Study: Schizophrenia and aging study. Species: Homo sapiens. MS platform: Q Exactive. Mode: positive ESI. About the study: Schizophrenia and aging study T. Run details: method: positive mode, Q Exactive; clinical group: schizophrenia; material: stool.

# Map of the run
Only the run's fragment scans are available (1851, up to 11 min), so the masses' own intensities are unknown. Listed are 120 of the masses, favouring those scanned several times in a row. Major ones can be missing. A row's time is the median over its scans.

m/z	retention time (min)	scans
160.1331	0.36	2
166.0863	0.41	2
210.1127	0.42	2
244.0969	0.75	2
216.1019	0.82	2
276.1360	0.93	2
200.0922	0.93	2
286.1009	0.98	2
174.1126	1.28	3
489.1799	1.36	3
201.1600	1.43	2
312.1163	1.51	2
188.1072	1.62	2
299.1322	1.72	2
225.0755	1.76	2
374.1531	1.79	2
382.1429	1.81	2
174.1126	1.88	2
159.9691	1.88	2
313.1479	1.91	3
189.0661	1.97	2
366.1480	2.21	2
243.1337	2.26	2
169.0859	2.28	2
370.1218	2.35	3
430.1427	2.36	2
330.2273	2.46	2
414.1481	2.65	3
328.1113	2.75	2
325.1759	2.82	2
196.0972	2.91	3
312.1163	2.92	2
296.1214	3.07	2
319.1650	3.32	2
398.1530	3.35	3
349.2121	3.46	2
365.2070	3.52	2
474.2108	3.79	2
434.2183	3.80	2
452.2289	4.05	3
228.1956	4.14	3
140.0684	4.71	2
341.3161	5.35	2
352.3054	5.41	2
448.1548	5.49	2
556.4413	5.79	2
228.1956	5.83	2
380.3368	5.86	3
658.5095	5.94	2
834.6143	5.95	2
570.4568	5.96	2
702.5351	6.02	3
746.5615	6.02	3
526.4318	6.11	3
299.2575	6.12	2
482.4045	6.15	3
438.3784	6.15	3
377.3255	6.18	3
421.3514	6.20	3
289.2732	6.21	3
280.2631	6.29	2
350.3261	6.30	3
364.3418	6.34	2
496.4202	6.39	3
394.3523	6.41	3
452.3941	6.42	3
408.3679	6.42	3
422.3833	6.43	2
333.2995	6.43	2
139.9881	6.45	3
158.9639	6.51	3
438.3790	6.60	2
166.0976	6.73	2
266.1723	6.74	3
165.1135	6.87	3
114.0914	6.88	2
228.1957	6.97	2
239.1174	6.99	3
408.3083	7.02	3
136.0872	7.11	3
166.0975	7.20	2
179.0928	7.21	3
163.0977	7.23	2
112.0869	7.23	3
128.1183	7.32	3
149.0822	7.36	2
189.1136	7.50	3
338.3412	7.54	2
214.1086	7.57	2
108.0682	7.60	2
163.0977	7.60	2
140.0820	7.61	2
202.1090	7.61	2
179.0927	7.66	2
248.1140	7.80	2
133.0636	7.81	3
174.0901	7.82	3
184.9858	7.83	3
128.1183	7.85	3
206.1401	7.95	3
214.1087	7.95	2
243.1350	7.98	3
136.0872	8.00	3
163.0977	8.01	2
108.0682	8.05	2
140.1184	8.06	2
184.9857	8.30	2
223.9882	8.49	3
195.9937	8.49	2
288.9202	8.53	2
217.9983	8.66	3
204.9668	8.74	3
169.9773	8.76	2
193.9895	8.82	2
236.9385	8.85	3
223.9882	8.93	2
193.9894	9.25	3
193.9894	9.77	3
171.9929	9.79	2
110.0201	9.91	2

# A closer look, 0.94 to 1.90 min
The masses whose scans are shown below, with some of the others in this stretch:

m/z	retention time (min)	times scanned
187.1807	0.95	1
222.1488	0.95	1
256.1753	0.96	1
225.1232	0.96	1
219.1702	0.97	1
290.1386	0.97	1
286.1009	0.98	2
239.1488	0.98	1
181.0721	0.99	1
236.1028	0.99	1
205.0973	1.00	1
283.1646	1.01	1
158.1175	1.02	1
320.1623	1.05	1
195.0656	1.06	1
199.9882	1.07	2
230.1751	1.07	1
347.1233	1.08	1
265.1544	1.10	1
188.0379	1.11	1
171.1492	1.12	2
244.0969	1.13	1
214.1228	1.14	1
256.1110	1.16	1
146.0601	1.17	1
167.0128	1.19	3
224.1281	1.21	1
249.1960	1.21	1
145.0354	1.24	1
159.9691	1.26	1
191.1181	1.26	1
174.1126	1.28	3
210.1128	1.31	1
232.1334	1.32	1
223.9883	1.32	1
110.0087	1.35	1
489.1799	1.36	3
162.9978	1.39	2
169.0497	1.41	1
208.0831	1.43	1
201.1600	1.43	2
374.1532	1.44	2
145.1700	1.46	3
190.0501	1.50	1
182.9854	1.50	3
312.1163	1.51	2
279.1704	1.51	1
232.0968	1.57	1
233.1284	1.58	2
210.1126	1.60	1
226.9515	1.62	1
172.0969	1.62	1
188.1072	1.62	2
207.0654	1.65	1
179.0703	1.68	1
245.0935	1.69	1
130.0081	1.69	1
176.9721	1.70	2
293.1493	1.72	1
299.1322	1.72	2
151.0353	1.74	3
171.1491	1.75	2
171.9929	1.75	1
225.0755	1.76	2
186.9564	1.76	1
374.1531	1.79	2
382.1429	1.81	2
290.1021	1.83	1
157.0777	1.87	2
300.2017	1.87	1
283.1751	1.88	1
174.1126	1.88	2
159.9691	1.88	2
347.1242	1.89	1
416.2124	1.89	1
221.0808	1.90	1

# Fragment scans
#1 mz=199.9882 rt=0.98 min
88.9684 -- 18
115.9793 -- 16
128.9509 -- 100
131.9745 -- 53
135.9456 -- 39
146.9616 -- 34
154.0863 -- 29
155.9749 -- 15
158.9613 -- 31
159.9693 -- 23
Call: Likely inorganic or metal-containing ion. Confidence 0.80.

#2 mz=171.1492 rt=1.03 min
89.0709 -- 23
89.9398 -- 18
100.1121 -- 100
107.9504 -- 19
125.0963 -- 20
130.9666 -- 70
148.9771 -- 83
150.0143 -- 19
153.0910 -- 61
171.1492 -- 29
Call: Tentative composition C9H19N2O+. Some main peaks are unassigned, so the spectrum may be mixed.

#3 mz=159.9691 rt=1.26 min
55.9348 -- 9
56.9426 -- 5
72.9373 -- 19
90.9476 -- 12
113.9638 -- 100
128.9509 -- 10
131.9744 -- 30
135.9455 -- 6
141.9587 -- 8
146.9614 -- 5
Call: Likely inorganic or metal-containing ion. Confidence 0.80.

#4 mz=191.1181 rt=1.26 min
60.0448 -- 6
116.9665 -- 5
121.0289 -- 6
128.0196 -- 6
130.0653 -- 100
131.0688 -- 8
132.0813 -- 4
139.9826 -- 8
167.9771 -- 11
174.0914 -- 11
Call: Tentative composition C11H15N2O+. Another ion of the same compound would help confirm this. Confidence 0.58.
Peak assignments:
- 60.0448 C2H6NO+
- 130.0653 C9H8N+
- 132.0813 C9H10N+
- 174.0914 C11H12NO+

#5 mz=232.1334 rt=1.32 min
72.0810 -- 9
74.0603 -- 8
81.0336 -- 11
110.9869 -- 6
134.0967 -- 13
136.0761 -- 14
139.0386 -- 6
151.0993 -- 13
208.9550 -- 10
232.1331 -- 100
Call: Likely formula C14H17NO2 ([M+H]+, ion C14H18NO2+). Confidence 0.72.
Peak assignments:
- 72.0810 C4H10N+
- 74.0603 C3H8NO+
- 81.0336 C5H5O+
- 134.0967 C9H12N+
- 136.0761 C8H10NO+
- 151.0993 C9H13NO+•
- 232.1331 C14H18NO2+ precursor

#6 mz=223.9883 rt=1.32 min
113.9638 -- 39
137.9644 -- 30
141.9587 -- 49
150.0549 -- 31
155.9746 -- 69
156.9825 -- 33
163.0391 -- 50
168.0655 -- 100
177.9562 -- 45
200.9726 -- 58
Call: Likely inorganic or metal-containing ion. This scan alone may not settle the call. Confidence 0.78.

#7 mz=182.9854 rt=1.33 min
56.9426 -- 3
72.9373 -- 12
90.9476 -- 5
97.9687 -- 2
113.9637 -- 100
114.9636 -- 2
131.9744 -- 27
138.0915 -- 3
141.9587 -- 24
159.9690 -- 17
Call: Likely inorganic or metal-containing ion. Confidence 0.80.

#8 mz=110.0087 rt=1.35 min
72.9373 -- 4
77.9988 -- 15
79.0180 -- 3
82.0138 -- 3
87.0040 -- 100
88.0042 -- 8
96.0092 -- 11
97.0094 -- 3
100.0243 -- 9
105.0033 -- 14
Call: Probably not a sample metabolite as such: magnesium adduct ion, MgC3H4NO2+. Confidence 0.94.

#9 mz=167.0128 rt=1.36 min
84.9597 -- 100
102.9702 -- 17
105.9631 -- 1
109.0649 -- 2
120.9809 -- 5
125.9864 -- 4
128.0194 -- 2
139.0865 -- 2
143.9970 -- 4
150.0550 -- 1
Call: Likely inorganic or metal-containing ion. Confidence 0.80.

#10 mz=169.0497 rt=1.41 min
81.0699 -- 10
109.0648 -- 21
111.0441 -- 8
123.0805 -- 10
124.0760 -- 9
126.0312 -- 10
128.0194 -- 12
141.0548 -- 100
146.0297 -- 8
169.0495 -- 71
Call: Tentatively 2,6-Dimethoxyquinone, COC1=CC(=O)C=C(OC)C1=O (C8H8O4, [M+H]+). Confidence 0.64. Likely class: Organooxygen compounds. This scan alone may not settle the call.
Ranked candidates for C8H8O4 [M+H]+:
- 2,6-Dimethoxyquinone, COC1=CC(=O)C=C(OC)C1=O: 0.64
- 2,5-Dimethoxy-1,4-benzoquinone, COC1=CC(=O)C(OC)=CC1=O: 0.07
- 4,5-dimethoxycyclohexa-3,5-diene-1,2-dione, COC1=CC(=O)C(=O)C=C1OC: 0.06
- 3,5-dimethoxycyclohexa-3,5-diene-1,2-dione, COC1=CC(=O)C(=O)C(OC)=C1: 0.03
- other: 0.20
Peak assignments:
- 81.0699 C6H9+
- 111.0441 C6H7O2+
- 141.0548 C7H9O3+
- 169.0495 C8H9O4+ precursor

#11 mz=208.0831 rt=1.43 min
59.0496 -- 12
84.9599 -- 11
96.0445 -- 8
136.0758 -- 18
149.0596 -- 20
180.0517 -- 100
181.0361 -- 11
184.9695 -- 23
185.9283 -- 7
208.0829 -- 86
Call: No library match. No confident formula. Precursor loses C2H4 to 180.0517. By mass alone: 136.0758 C8H10NO+, 59.0496 C3H7O+. Commonly read as 136.0758 (tyrosine immonium), though other structures fit.

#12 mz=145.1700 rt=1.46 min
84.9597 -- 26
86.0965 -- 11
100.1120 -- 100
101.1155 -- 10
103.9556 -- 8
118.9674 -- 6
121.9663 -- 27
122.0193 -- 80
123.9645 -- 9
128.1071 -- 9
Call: Likely formula C8H20N2 ([M+H]+, ion C8H21N2+). Some main peaks are unassigned, so the spectrum may be mixed.

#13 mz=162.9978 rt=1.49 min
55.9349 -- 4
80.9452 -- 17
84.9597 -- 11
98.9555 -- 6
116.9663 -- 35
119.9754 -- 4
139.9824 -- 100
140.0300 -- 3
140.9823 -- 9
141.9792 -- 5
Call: Likely inorganic or metal-containing ion. Confidence 0.80.

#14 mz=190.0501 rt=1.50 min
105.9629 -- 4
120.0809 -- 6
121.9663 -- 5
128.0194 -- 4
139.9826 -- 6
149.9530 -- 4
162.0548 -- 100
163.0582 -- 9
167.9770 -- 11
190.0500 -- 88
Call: Likely Kynurenic acid, O=C(O)c1cc(=O)c2ccccc2[nH]1 (C10H7NO3, [M+H]+). Confidence 0.72. Likely class: Quinolines and derivatives. This scan alone may not settle the call.
Ranked candidates for C10H7NO3 [M+H]+:
- Kynurenic acid, O=C(O)c1cc(=O)c2ccccc2[nH]1: 0.72
- other: 0.28
Peak assignments:
- 162.0548 C9H8NO2+
- 190.0500 C10H8NO3+ precursor

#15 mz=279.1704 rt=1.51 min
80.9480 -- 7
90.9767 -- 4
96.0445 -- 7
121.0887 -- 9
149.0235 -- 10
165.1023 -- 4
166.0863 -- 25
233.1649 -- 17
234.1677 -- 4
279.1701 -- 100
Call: Tentative composition C15H23N2O3+. Confidence 0.68.
Peak assignments:
- 96.0445 C5H6NO+
- 121.0887 C8H11N+•
- 149.0235 C8H5O3+
- 165.1023 C9H13N2O+
- 166.0863 C9H12NO2+
- 233.1649 C14H21N2O+
- 279.1701 C15H23N2O3+ precursor

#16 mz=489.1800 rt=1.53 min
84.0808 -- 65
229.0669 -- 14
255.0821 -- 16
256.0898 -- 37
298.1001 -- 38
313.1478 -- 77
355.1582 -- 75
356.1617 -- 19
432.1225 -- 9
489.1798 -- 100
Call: Likely Cc1cc2c(s1)N(C1OC(C(=O)O)C(O)C(O)C1O)c1ccccc1N=C2N1CCN(C)CC1 (C23H28N4O6S, [M+H]+). Confidence 0.71. Likely class: Benzodiazepines.
Ranked candidates:
- Cc1cc2c(s1)N(C1OC(C(=O)O)C(O)C(O)C1O)c1ccccc1N=C2N1CCN(C)CC1 as [M+H]+: 0.71
- Cc1cc2c(s1)Nc1ccccc1N=C2N1CC[N+](C)(C2OC(C(=O)O)C(O)C(O)C2O)CC1 as [M]+: 0.04
- other: 0.25
Peak assignments:
- 84.0808 C5H10N+
- 229.0669 C12H11N3S+•
- 255.0821 C14H13N3S+•
- 256.0898 C14H14N3S+
- 298.1001 C16H16N3OS+
- 313.1478 C17H21N4S+ from *N1c2ccccc2N=C(N2CCN(C)CC2)c2cc(C)sc21
- 432.1225 C20H22N3O6S+
- 489.1798 C23H29N4O6S+ precursor

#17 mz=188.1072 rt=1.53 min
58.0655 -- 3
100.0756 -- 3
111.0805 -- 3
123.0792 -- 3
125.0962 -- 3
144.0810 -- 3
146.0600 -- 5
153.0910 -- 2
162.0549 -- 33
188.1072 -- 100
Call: Probably not a sample metabolite as such: calcium adduct ion, CaC6H18N3O+. Confidence 0.52.

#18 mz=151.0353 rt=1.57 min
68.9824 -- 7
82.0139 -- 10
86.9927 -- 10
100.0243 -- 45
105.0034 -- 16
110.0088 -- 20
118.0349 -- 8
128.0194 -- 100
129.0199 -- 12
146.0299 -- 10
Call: Probably not a sample metabolite as such: magnesium adduct ion, MgC5H7N2O2+. Confidence 0.79.

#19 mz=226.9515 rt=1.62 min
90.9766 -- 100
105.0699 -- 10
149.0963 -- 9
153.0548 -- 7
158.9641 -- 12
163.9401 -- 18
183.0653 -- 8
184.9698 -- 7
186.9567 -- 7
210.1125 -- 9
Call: Likely salt cluster ion. This scan alone may not settle the call. Confidence 0.78.

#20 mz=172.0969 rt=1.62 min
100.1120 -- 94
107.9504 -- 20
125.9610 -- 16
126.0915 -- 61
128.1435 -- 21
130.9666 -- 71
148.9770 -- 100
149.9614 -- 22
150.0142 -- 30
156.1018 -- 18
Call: Likely formula C8H13NO3 ([M+H]+, ion C8H14NO3+). Some main peaks are unassigned, so the spectrum may be mixed.

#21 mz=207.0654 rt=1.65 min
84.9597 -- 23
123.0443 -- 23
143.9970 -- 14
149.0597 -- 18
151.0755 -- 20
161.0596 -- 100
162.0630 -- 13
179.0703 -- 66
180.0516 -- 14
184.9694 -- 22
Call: Composition C11H11O4+; not identified further. This scan alone may not settle the call. Confidence 0.98.
Peak assignments:
- 123.0443 C7H7O2+
- 149.0597 C9H9O2+
- 151.0755 C9H11O2+
- 161.0596 C10H9O2+
- 179.0703 C10H11O3+

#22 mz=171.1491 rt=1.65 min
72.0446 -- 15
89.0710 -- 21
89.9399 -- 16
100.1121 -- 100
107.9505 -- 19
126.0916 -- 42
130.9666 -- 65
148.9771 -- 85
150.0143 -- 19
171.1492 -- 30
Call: Likely formula C9H18N2O ([M+H]+, ion C9H19N2O+). Some main peaks are unassigned, so the spectrum may be mixed.

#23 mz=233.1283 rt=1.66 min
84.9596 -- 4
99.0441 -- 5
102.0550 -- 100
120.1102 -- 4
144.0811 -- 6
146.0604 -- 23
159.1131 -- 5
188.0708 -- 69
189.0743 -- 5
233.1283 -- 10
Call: Likely 2-(dimethylamino)-3-(1H-indol-3-yl)propanoic acid, CN(C)C(Cc1c[nH]c2ccccc12)C(=O)O (C13H16N2O2, [M+H]+). Confidence 0.78. Likely class: Indoles and derivatives.
Ranked candidates for C13H16N2O2 [M+H]+:
- 2-(dimethylamino)-3-(1H-indol-3-yl)propanoic acid, CN(C)C(Cc1c[nH]c2ccccc12)C(=O)O: 0.78
- other: 0.22
Peak assignments:
- 99.0441 C5H7O2+
- 102.0550 C4H8NO2+ from *C(C(=O)O)N(C)C
- 144.0811 C10H10N+
- 146.0604 C9H8NO+
- 188.0708 C11H10NO2+
- 233.1283 C13H17N2O2+ precursor

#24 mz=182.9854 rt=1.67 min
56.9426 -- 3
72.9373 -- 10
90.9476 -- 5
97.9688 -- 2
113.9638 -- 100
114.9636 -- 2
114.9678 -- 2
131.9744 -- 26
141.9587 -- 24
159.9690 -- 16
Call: Likely inorganic or metal-containing ion. Confidence 0.80.

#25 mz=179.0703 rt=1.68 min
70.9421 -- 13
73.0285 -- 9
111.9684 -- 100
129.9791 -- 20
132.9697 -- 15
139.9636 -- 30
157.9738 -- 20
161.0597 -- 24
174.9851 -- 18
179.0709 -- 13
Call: Tentative composition C10H11O3+. This scan alone may not settle the call. Some main peaks are unassigned, so the spectrum may be mixed.

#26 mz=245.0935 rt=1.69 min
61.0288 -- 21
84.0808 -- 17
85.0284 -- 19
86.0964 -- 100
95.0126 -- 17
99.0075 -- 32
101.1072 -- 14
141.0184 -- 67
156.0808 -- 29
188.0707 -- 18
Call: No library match. No confident formula. By mass alone: 156.0808 C11H10N+, 101.1072 C5H13N2+, 99.0075 C4H3O3+, 95.0126 C5H3O2+, 86.0964 C5H12N+, 85.0284 C4H5O2+, 61.0288 C2H5O2+. Commonly read as 86.0964 (leucine or isoleucine immonium), though other structures fit.

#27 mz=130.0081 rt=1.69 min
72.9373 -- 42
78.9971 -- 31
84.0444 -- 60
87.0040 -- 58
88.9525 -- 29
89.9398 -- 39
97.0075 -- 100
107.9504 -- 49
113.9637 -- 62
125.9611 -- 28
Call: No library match. No confident formula.

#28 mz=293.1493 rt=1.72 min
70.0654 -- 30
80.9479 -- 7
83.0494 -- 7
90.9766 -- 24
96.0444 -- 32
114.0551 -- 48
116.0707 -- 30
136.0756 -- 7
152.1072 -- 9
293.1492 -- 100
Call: Likely formula C15H20N2O4 ([M+H]+, ion C15H21N2O4+). Confidence 0.81. Likely class: Carboxylic acids and derivatives.
Peak assignments:
- 70.0654 C4H8N+
- 83.0494 C5H7O+
- 96.0444 C5H6NO+
- 114.0551 C5H8NO2+
- 116.0707 C5H10NO2+
- 136.0756 C8H10NO+
- 152.1072 C9H14NO+
- 293.1492 C15H21N2O4+ precursor

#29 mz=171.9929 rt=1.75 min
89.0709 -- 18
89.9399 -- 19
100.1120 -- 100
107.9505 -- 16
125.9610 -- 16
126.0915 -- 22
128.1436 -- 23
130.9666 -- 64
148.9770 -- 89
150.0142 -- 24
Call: Likely inorganic or metal-containing ion. Confidence 0.80.

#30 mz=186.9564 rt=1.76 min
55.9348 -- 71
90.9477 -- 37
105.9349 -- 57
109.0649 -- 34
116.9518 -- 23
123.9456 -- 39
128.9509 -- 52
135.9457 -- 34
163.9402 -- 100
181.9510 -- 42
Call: Likely inorganic or metal-containing ion. Confidence 0.80.

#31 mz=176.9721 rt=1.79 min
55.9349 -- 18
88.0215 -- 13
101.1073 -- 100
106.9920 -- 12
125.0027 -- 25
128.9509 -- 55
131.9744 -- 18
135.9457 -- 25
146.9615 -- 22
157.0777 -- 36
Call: Probably not a sample metabolite as such: iron adduct ion, FeC3H7NO4+. Confidence 0.88.

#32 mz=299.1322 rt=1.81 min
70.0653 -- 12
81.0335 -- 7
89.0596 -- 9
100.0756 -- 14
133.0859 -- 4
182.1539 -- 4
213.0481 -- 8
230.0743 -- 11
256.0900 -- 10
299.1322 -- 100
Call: Composition C16H19N4S+; not identified further.

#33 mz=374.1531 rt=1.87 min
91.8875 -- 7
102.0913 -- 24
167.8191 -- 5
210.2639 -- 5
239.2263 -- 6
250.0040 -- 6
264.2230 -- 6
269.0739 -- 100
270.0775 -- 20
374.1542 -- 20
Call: Tentative composition C19H24N3O3S+. Another ion of the same compound would help confirm this. Confidence 0.68.
Peak assignments:
- 102.0913 C5H12NO+
- 269.0739 C15H13N2OS+
- 374.1542 C19H24N3O3S+ precursor

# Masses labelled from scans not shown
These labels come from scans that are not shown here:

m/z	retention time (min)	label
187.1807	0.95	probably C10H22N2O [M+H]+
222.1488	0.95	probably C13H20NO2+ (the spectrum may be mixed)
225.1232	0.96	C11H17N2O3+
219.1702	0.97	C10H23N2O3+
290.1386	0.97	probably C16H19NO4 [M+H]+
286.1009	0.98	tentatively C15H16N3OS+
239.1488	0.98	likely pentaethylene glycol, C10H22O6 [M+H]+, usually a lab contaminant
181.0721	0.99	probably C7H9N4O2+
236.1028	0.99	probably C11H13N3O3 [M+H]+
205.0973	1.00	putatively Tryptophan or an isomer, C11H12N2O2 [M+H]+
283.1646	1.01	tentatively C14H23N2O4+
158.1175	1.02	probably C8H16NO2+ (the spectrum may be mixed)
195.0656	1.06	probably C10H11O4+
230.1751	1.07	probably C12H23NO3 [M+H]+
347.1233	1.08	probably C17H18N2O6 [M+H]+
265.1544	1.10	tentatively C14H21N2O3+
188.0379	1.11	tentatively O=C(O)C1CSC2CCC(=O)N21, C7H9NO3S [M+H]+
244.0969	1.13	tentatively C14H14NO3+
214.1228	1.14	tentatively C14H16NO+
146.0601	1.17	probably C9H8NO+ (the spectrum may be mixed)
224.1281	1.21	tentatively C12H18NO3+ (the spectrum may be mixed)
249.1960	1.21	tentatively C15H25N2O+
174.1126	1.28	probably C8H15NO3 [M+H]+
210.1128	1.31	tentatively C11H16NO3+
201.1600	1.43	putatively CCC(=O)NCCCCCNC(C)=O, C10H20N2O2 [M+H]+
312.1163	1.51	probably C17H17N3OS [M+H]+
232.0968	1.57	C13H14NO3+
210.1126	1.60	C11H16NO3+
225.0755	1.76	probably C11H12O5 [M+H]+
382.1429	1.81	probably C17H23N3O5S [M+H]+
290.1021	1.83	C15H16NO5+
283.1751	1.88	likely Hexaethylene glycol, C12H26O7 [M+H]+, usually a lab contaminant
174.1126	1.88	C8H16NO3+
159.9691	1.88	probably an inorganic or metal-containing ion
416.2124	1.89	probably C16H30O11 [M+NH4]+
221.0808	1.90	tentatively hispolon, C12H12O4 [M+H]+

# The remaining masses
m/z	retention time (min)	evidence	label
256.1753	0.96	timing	probably [M+NH4]+ of the molecule that gives 239.1488 (likely pentaethylene glycol), usually a lab contaminant
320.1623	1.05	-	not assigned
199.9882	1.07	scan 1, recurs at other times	probably an inorganic or metal-containing ion (perhaps background, or a peak's tail)
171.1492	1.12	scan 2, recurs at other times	tentatively C9H19N2O+ (the spectrum may be mixed) (perhaps background, or a peak's tail)
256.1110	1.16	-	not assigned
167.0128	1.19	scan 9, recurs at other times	probably an inorganic or metal-containing ion (perhaps background, or a peak's tail)
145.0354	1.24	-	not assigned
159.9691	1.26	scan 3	probably an inorganic or metal-containing ion
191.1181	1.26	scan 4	tentatively C11H15N2O+
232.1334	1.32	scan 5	probably C14H17NO2 [M+H]+
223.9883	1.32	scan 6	probably an inorganic or metal-containing ion
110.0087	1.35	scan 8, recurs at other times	probably a magnesium adduct ion (perhaps background, or a peak's tail)
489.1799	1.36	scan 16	likely Cc1cc2c(s1)N(C1OC(C(=O)O)C(O)C(O)C1O)c1ccccc1N=C2N1CCN(C)CC1, C23H28N4O6S [M+H]+
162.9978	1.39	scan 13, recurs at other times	probably an inorganic or metal-containing ion (perhaps background, or a peak's tail)
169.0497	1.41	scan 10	tentatively 2,6-Dimethoxyquinone, C8H8O4 [M+H]+
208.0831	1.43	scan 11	not assigned
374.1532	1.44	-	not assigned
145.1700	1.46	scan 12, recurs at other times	probably C8H20N2 [M+H]+ (the spectrum may be mixed) (perhaps background, or a peak's tail)
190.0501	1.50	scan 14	likely Kynurenic acid, C10H7NO3 [M+H]+
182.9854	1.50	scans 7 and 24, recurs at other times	probably an inorganic or metal-containing ion (perhaps background, or a peak's tail)
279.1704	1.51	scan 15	tentatively C15H23N2O3+
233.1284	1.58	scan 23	likely 2-(dimethylamino)-3-(1H-indol-3-yl)propanoic acid, C13H16N2O2 [M+H]+
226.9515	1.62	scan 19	probably a salt cluster ion
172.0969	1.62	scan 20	probably C8H13NO3 [M+H]+ (the spectrum may be mixed)
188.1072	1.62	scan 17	probably a calcium adduct ion
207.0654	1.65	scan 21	probably C11H11O4+
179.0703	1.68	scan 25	tentatively C10H11O3+ (the spectrum may be mixed)
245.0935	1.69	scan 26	not assigned
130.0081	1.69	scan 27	not assigned
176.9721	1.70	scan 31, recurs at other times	probably an iron adduct ion (perhaps background, or a peak's tail)
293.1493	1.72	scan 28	probably C15H20N2O4 [M+H]+
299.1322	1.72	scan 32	probably C16H19N4S+
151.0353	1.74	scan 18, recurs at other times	probably a magnesium adduct ion (perhaps background, or a peak's tail)
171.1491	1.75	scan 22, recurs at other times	probably C9H18N2O [M+H]+ (the spectrum may be mixed) (perhaps background, or a peak's tail)
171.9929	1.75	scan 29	probably an inorganic or metal-containing ion
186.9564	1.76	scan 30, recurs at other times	probably an inorganic or metal-containing ion (perhaps background, or a peak's tail)
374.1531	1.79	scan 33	tentatively C19H24N3O3S+
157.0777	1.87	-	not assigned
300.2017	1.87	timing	probably [M+NH4]+ of the molecule that gives 283.1751 (likely Hexaethylene glycol), usually a lab contaminant
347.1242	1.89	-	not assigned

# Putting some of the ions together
- At 0.98 min, 2 masses probably come from one molecule, likely pentaethylene glycol (C10H22O6), usually a lab contaminant: 239.1488 [M+H]+ and 256.1753 [M+NH4]+.
- At 1.88 min, 2 masses probably come from one molecule, likely Hexaethylene glycol (C12H26O7), usually a lab contaminant: 283.1751 [M+H]+ and 300.2017 [M+NH4]+.